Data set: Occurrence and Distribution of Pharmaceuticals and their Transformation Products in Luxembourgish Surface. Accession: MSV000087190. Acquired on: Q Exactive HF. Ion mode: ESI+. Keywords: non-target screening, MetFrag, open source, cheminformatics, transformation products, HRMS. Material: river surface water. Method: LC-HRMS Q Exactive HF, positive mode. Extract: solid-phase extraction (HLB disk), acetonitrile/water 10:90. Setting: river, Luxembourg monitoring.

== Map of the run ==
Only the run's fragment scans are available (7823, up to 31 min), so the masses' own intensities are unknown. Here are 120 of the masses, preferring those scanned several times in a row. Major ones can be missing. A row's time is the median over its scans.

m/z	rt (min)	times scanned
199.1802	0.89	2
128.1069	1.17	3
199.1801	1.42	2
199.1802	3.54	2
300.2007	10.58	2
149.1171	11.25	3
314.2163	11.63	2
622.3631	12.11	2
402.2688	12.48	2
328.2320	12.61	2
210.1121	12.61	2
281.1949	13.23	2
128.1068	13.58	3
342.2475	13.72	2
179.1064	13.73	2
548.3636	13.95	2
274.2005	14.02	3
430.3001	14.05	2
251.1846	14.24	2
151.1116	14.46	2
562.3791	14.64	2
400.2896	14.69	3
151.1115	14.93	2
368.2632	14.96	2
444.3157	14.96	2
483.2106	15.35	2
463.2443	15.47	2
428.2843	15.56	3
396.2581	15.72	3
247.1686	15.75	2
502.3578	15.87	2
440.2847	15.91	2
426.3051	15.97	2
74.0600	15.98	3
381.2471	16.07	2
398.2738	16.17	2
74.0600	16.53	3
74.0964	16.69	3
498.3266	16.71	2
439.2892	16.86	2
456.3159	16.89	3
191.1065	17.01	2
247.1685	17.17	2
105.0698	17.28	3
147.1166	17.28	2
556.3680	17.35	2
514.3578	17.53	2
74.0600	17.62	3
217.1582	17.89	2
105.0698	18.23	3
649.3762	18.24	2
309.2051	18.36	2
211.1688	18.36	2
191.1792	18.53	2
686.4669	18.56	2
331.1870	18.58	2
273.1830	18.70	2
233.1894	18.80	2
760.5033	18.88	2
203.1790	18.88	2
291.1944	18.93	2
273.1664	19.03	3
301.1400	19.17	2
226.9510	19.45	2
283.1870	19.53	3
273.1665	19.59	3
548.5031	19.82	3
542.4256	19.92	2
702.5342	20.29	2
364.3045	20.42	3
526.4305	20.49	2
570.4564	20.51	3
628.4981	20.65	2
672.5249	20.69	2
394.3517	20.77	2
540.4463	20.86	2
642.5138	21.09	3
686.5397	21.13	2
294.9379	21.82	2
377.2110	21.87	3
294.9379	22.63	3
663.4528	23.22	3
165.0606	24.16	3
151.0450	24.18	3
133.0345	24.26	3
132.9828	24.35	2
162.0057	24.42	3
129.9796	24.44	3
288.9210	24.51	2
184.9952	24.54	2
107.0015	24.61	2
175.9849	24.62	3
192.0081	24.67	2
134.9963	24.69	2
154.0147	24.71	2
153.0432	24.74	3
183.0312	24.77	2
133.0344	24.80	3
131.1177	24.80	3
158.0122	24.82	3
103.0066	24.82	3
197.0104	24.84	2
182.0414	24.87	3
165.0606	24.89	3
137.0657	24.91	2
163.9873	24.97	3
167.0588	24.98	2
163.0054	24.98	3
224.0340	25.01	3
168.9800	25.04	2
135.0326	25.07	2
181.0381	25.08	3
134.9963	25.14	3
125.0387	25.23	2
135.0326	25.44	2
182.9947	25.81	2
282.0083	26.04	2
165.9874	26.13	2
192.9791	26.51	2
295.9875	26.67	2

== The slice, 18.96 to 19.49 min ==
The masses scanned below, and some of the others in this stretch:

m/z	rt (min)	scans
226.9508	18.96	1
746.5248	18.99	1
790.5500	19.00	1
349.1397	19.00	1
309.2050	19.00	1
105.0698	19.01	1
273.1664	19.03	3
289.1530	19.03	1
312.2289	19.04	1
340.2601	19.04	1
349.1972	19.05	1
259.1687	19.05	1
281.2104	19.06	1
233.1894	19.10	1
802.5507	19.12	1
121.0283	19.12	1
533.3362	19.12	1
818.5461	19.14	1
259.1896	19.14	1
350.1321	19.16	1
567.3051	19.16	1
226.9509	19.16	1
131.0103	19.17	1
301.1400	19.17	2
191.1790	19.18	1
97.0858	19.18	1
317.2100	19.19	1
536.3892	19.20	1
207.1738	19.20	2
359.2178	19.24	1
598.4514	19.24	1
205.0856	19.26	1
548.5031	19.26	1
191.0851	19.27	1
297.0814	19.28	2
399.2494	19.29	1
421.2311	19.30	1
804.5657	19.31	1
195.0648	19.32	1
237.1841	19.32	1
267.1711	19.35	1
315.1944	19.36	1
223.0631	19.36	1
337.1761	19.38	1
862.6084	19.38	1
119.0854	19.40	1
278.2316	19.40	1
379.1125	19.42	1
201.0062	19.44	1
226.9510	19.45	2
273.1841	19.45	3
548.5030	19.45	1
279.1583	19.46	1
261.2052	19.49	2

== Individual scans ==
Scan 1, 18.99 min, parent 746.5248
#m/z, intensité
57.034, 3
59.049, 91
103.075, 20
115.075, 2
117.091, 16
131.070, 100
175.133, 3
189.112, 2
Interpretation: Ion C36H76NO14+, likely [M+NH4]+ of C36H72O14; structure open. Confidence 0.94. Class: Organooxygen compounds.
Fragment ions:
59.049: C3H7O+
103.075: C5H11O2+
117.091: C6H13O2+
131.070: C6H11O3+
Structure candidates for C36H72O14 [M+NH4]+, most likely first:
CC(O)COC(C)COC(C)COC(C)COC(C)COC(C)COC(C)COC(C)COC(C)COC(C)COC(C)COCCC(=O)O, p=0.16
something else, p=0.84

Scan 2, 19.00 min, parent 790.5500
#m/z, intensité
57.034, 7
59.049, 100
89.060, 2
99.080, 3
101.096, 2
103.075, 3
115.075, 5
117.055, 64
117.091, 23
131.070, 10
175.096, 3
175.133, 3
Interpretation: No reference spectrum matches. No confident formula. By mass alone: 117.055 C5H9O3+, 59.049 C3H7O+, 57.034 C3H5O+.

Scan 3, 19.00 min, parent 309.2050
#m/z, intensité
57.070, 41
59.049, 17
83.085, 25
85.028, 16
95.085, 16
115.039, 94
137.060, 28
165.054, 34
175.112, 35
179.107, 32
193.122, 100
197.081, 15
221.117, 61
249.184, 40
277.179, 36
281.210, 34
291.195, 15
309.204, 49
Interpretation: Ion formula C18H29O4+; adduct and structure open. Confidence 1.00.
Fragment ions:
57.070: C4H9+
59.049: C3H7O+
83.085: C6H11+
85.028: C4H5O2+
95.085: C7H11+
115.039: C5H7O3+
137.060: C8H9O2+
165.054: C9H9O3+
175.112: C12H15O+
179.107: C11H15O2+
193.122: C12H17O2+
197.081: C10H13O4+
221.117: C13H17O3+ (C5H12O lost)
249.184: C16H25O2+ (C2H4O2 lost)
277.179: C17H25O3+ (CH4O lost)
281.210: C17H29O3+ (CO lost)
291.195: C18H27O3+ (H2O lost)
309.204: precursor

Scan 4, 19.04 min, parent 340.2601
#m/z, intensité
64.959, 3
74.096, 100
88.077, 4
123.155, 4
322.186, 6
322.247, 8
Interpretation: Ion formula probably C18H34N3O3+. A better scan would help confirm this. Confidence 0.66.
Fragment ions:
74.096: C4H12N+
322.247: C18H32N3O2+ (H2O lost)

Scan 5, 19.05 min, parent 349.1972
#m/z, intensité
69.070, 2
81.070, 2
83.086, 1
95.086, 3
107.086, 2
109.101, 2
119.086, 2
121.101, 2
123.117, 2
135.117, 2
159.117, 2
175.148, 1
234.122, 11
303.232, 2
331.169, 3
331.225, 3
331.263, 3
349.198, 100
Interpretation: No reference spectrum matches. Tentative formulas, best first: C15H29N2O7+, score 0.14. By mass alone: 159.117 C12H15+, 135.117 C10H15+, 123.117 C9H15+, 121.101 C9H13+, 119.086 C9H11+, 109.101 C8H13+, 107.086 C8H11+, 95.086 C7H11+, 83.086 C6H11+, 81.070 C6H9+, 69.070 C5H9+.

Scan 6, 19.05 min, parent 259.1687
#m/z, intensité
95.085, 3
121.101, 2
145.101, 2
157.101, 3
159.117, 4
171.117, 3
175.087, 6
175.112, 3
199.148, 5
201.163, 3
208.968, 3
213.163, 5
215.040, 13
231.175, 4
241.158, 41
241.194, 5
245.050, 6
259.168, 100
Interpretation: Ion formula C17H23O2+; adduct and structure open. Confidence 0.96.
Fragment ions:
95.085: C7H11+
121.101: C9H13+
145.101: C11H13+
157.101: C12H13+
159.117: C12H15+
171.117: C13H15+ (C4H8O2 lost)
175.112: C12H15O+ (C5H8O lost)
199.148: C15H19+ (C2H4O2 lost)
201.163: C15H21+ (C2H2O2 lost)
213.163: C16H21+ (CH2O2 lost)
231.175: C16H23O+ (CO lost)
241.158: C17H21O+ (H2O lost)
259.168: precursor

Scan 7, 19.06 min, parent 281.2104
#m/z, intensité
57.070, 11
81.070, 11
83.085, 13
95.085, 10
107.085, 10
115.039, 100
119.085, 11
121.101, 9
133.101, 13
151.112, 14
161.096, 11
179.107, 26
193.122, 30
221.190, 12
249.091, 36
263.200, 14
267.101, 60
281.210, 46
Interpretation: Ion formula C17H29O3+; adduct and structure open. Confidence 0.96.
Fragment ions:
57.070: C4H9+
81.070: C6H9+
83.085: C6H11+
95.085: C7H11+
107.085: C8H11+
115.039: C5H7O3+
119.085: C9H11+
121.101: C9H13+
133.101: C10H13+
151.112: C10H15O+
179.107: C11H15O2+
193.122: C12H17O2+ (C5H12O lost)
221.190: C15H25O+ (C2H4O2 lost)
263.200: C17H27O2+ (H2O lost)
281.210: precursor

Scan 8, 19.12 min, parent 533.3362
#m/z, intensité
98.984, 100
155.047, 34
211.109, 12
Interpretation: Ion formula C24H55O8P2+; adduct and structure open. Confidence 0.99. Class: Organic phosphoric acids and derivatives.
Fragment ions:
98.984: H4O4P+
155.047: C4H12O4P+
211.109: C8H20O4P+

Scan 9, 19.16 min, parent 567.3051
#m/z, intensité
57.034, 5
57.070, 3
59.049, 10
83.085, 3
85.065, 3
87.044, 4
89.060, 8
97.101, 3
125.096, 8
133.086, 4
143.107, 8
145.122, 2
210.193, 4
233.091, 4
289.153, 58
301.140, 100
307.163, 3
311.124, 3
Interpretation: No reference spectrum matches. No confident formula. By mass alone: 125.096 C8H13O+, 89.060 C4H9O2+, 59.049 C3H7O+.

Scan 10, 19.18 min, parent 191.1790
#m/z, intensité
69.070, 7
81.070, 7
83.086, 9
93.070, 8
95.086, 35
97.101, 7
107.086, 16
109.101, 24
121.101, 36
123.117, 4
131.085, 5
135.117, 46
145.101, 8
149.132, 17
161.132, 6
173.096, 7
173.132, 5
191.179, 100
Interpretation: Ion formula C14H23+; adduct and structure open. Confidence 1.00.
Fragment ions:
69.070: C5H9+
81.070: C6H9+
83.086: C6H11+
93.070: C7H9+ (C7H14 lost)
95.086: C7H11+ (C7H12 lost)
97.101: C7H13+ (C7H10 lost)
107.086: C8H11+ (C6H12 lost)
109.101: C8H13+ (C6H10 lost)
121.101: C9H13+ (C5H10 lost)
123.117: C9H15+ (C5H8 lost)
135.117: C10H15+ (C4H8 lost)
149.132: C11H17+ (C3H6 lost)
161.132: C12H17+ (C2H6 lost)
191.179: precursor

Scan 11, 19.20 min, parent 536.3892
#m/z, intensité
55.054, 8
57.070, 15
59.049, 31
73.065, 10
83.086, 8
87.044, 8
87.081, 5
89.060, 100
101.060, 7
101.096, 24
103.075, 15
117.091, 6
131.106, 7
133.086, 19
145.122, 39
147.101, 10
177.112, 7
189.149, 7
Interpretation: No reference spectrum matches. No confident formula. By mass alone: 101.060 C5H9O2+, 89.060 C4H9O2+, 87.081 C5H11O+, 87.044 C4H7O2+, 83.086 C6H11+, 59.049 C3H7O+, 57.070 C4H9+, 55.054 C4H7+.

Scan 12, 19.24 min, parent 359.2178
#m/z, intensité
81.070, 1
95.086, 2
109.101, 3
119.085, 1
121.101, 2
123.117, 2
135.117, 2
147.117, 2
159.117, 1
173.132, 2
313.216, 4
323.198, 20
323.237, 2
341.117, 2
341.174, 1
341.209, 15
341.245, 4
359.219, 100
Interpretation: Ion C20H32NaO4+, likely [M+Na]+ of C20H32O4; structure open. Confidence 0.90.
Fragment ions:
81.070: C6H9+
95.086: C7H11+
109.101: C8H13+
119.085: C9H11+
121.101: C9H13+
123.117: C9H15+
135.117: C10H15+
147.117: C11H15+
159.117: C12H15+
173.132: C13H17+
341.209: C20H30NaO3+ (H2O lost)
359.219: precursor
Structure candidates for C20H32O4 [M+Na]+, most likely first:
Prostaglandin A1, CCCCCC(O)C=CC1C=CC(=O)C1CCCCCCC(=O)O, p=0.06
CC1CCC2(C)C(CO)=CCCC2C1(C)CCC(=CC(=O)O)CO, p=0.04
something else, p=0.90

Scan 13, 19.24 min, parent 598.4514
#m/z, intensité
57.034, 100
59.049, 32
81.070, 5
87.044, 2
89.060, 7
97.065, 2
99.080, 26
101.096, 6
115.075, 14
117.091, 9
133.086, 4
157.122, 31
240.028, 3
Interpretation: Ion C30H64NO10+, likely [M+NH4]+ of C30H60O10; structure open. Confidence 0.95.
Fragment ions:
57.034: C3H5O+
59.049: C3H7O+
81.070: C6H9+
89.060: C4H9O2+
99.080: C6H11O+
101.096: C6H13O+
115.075: C6H11O2+
117.091: C6H13O2+
157.122: C9H17O2+
Structure candidates for C30H60O10 [M+NH4]+, most likely first:
C=CCOCC(C)OCC(C)OCC(C)OCC(C)OCC(C)OCC(C)OCC(C)OCC(C)OCC(C)O (in silico), p=0.18
C=CCOC(C)COC(C)COC(C)COC(C)COC(C)COC(C)COC(C)COC(C)COC(C)CO (in silico), p=0.05
something else, p=0.77

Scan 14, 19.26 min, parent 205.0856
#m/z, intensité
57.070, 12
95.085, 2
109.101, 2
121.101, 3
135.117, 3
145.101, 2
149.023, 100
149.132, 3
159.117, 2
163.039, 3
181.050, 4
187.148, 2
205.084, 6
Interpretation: Ion formula C12H13O3+; adduct and structure open. Confidence 1.00. Class: Benzene and substituted derivatives.
Fragment ions:
57.070: C4H9+
149.023: C8H5O3+ (C4H8 lost)
205.084: precursor

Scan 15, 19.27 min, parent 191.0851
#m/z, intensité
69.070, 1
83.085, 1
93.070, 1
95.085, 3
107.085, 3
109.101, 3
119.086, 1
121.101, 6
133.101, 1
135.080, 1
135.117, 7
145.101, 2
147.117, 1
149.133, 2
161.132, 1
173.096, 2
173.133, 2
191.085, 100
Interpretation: Ion formula C15H11+; adduct and structure open. Another ion of the same compound would help confirm this.

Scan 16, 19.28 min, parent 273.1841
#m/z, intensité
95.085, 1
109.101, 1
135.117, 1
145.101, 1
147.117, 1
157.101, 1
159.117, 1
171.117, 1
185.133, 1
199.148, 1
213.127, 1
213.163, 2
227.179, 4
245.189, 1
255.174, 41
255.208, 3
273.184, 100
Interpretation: Ion formula C18H25O2+; adduct and structure open. Confidence 1.00.
Fragment ions:
213.163: C16H21+ (C2H4O2 lost)
227.179: C17H23+ (CH2O2 lost)
255.174: C18H23O+ (H2O lost)
273.184: precursor

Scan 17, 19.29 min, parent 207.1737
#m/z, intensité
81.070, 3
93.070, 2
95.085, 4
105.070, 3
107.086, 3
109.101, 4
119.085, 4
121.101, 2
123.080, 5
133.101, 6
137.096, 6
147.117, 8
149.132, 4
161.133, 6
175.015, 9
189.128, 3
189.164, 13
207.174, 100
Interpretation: Ion formula C14H23O+; adduct and structure open. Confidence 1.00.
Fragment ions:
81.070: C6H9+
93.070: C7H9+
95.085: C7H11+
105.070: C8H9+
107.086: C8H11+
109.101: C8H13+ (C6H10O lost)
119.085: C9H11+ (C5H12O lost)
121.101: C9H13+ (C5H10O lost)
123.080: C8H11O+ (C6H12 lost)
133.101: C10H13+ (C4H10O lost)
137.096: C9H13O+ (C5H10 lost)
147.117: C11H15+ (C3H8O lost)
149.132: C11H17+ (C3H6O lost)
161.133: C12H17+ (C2H6O lost)
189.164: C14H21+ (H2O lost)
207.174: precursor

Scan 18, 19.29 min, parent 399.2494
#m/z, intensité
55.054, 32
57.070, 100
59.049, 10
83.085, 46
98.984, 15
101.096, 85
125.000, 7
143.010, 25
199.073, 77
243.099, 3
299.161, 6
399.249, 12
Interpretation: [M+H]+, C18H39O7P, CCCCOCCOP(=O)(OCCOCCCC)OCCOCCCC, Tri(butoxyethyl)phosphate [level 2]. Belongs to Organic acids and derivatives / Organic phosphoric acids and derivatives.
Fragment ions:
55.054: C4H7+
57.070: C4H9+
59.049: C3H7O+
83.085: C6H11+
98.984: H4O4P+
101.096: C6H13O+
125.000: C2H6O4P+
143.010: C2H8O5P+
199.073: C6H16O5P+
243.099: C8H20O6P+
299.161: C12H28O6P+
399.249: precursor

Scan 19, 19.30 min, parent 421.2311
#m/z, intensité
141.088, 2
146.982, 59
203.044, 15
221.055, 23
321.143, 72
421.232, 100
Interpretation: Elutes with scan 18, and the two masses fit one molecule, C18H39O7P, as [M+H]+ there and [M+Na]+ here. The ion is then C18H39NaO7P+.
Fragment ions:
146.982: C2H5NaO4P+
203.044: C6H13NaO4P+
221.055: C6H15NaO5P+
321.143: C12H27NaO6P+
421.232: precursor
Structure candidates for C18H39O7P [M+Na]+, most likely first:
Tri(butoxyethyl)phosphate, CCCCOCCOP(=O)(OCCOCCCC)OCCOCCCC, p=0.17
something else, p=0.83

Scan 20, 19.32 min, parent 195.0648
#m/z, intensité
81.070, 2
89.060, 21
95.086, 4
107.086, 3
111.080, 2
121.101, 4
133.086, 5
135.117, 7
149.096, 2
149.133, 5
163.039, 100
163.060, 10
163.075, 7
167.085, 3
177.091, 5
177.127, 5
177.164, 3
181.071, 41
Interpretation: Ion C10H11O4+, likely [M+H]+ of C10H10O4; structure open. Confidence 0.97. Class: Benzene and substituted derivatives.
Fragment ions:
163.039: C9H7O3+ (CH4O lost)

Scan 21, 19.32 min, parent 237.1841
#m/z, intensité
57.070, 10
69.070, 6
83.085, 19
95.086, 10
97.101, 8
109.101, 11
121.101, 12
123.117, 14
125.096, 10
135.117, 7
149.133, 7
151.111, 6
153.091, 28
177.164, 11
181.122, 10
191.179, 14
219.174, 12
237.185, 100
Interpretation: Ion formula C15H25O2+; adduct and structure open. Confidence 1.00.
Fragment ions:
57.070: C4H9+
69.070: C5H9+
83.085: C6H11+
95.086: C7H11+
97.101: C7H13+
109.101: C8H13+
121.101: C9H13+
123.117: C9H15+
125.096: C8H13O+
135.117: C10H15+
149.133: C11H17+ (C4H8O2 lost)
151.111: C10H15O+ (C5H10O lost)
153.091: C9H13O2+ (C6H12 lost)
177.164: C13H21+ (C2H4O2 lost)
181.122: C11H17O2+ (C4H8 lost)
191.179: C14H23+ (CH2O2 lost)
219.174: C15H23O+ (H2O lost)
237.185: precursor

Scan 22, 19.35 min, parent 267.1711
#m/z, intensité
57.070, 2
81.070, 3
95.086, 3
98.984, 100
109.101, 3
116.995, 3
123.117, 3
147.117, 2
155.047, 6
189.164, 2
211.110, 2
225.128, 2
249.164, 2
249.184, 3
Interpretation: Ion C12H28O4P+, likely [M+H]+ of C12H27O4P; structure open. Confidence 0.96. Class: Organic phosphoric acids and derivatives.
Fragment ions:
98.984: H4O4P+
155.047: C4H12O4P+
Structure candidates for C12H27O4P [M+H]+, most likely first:
Tributyl phosphate, CCCCOP(=O)(OCCCC)OCCCC, p=0.28
Triisobutyl phosphate, CC(C)COP(=O)(OCC(C)C)OCC(C)C, p=0.03
something else, p=0.69

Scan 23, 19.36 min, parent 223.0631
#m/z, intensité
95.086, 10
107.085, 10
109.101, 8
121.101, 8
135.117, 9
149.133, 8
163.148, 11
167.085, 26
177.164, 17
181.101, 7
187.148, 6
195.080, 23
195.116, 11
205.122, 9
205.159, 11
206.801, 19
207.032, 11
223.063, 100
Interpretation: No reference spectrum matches. No confident formula. By mass alone: 107.085 C8H11+, 95.086 C7H11+.

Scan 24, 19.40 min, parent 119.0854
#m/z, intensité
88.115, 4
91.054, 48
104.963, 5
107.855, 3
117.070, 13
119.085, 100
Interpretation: Ion formula C9H11+; adduct and structure open. Confidence 1.00.
Fragment ions:
91.054: C7H7+ (C2H4 lost)
119.085: precursor

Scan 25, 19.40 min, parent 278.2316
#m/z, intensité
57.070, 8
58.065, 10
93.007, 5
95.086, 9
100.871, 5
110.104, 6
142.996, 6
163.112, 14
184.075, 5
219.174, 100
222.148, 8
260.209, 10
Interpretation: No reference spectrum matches. No confident formula. By mass alone: 58.065 C3H8N+, 57.070 C4H9+.

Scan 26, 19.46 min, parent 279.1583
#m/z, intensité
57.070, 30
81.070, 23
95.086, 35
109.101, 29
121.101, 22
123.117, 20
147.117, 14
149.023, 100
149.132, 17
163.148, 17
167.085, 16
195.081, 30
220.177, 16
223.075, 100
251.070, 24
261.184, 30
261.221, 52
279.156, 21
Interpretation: Ion formula C16H23O4+; adduct and structure open. Confidence 0.99.
Fragment ions:
57.070: C4H9+
81.070: C6H9+
95.086: C7H11+
109.101: C8H13+
121.101: C9H13+
123.117: C9H15+
147.117: C11H15+
149.023: C8H5O3+
149.132: C11H17+
163.148: C12H19+
167.085: C13H11+
195.081: C14H11O+
279.156: precursor
Structure candidates for C16H22O4 [M+H]+, most likely first:
Octyl hydrogen phthalate, CCCCCCCCOC(=O)c1ccccc1C(=O)O, p=0.07
MEHP, CCCCC(CC)COC(=O)c1ccccc1C(=O)O, p=0.07
Diisobutyl phthalate, CC(C)COC(=O)c1ccccc1C(=O)OCC(C)C, p=0.06
something else, p=0.80

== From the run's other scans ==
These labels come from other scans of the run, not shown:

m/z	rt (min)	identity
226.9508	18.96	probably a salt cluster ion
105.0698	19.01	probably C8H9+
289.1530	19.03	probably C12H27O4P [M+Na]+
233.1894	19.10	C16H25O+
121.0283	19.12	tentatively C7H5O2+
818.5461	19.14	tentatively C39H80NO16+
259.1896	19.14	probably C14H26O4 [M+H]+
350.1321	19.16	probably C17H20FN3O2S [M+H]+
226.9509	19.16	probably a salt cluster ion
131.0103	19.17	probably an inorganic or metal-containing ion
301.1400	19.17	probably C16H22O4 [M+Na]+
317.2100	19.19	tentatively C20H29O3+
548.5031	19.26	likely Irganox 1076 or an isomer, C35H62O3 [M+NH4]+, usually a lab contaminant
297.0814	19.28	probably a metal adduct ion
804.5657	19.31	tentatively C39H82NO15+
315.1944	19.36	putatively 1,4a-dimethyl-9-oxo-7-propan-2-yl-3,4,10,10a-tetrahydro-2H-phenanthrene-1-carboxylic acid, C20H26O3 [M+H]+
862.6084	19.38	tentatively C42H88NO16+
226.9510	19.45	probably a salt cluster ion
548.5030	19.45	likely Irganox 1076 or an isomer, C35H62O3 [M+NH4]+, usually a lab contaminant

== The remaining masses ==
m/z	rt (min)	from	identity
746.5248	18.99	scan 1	probably C36H72O14 [M+NH4]+
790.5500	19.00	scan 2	unknown
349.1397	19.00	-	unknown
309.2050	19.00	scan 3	C18H29O4+
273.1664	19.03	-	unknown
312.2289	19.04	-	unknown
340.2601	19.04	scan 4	tentatively C18H34N3O3+
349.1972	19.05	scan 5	unknown
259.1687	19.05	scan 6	C17H23O2+
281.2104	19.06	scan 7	C17H29O3+
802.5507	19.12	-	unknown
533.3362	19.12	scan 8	C24H55O8P2+
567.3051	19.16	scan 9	unknown
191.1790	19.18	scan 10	C14H23+
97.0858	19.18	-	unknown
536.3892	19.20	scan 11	unknown
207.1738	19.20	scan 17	C14H23O+
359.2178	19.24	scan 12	probably C20H32O4 [M+Na]+
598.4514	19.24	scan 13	probably C30H60O10 [M+NH4]+
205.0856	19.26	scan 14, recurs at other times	C12H13O3+ (perhaps background, or a peak's tail)
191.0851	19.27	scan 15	probably C15H11+
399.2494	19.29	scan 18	putatively Tri(butoxyethyl)phosphate, C18H39O7P [M+H]+, usually a lab contaminant
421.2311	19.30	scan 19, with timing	probably [M+Na]+ of the molecule that gives 399.2494 (putatively Tri(butoxyethyl)phosphate), usually a lab contaminant
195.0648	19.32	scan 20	probably C10H10O4 [M+H]+
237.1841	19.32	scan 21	C15H25O2+
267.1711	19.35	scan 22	probably C12H27O4P [M+H]+
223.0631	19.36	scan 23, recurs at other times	unknown (perhaps background, or a peak's tail)
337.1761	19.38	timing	probably [M+Na]+ of the molecule that gives 315.1944 (C20H26O3)
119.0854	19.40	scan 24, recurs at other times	C9H11+ (perhaps background, or a peak's tail)
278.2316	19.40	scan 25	unknown
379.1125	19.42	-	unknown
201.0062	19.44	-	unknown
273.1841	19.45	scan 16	C18H25O2+
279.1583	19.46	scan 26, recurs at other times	C16H23O4+ (perhaps background, or a peak's tail)
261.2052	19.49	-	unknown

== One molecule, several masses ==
- At 19.29 min, 2 masses probably come from one molecule, putatively Tri(butoxyethyl)phosphate (C18H39O7P), usually a lab contaminant: 399.2494 [M+H]+ and 421.2311 [M+Na]+.
- At 19.36 min, 2 masses probably come from one molecule, putatively 1,4a-dimethyl-9-oxo-7-propan-2-yl-3,4,10,10a-tetrahydro-2H-phenanthrene-1-carboxylic acid (C20H26O3): 315.1944 [M+H]+ and 337.1761 [M+Na]+.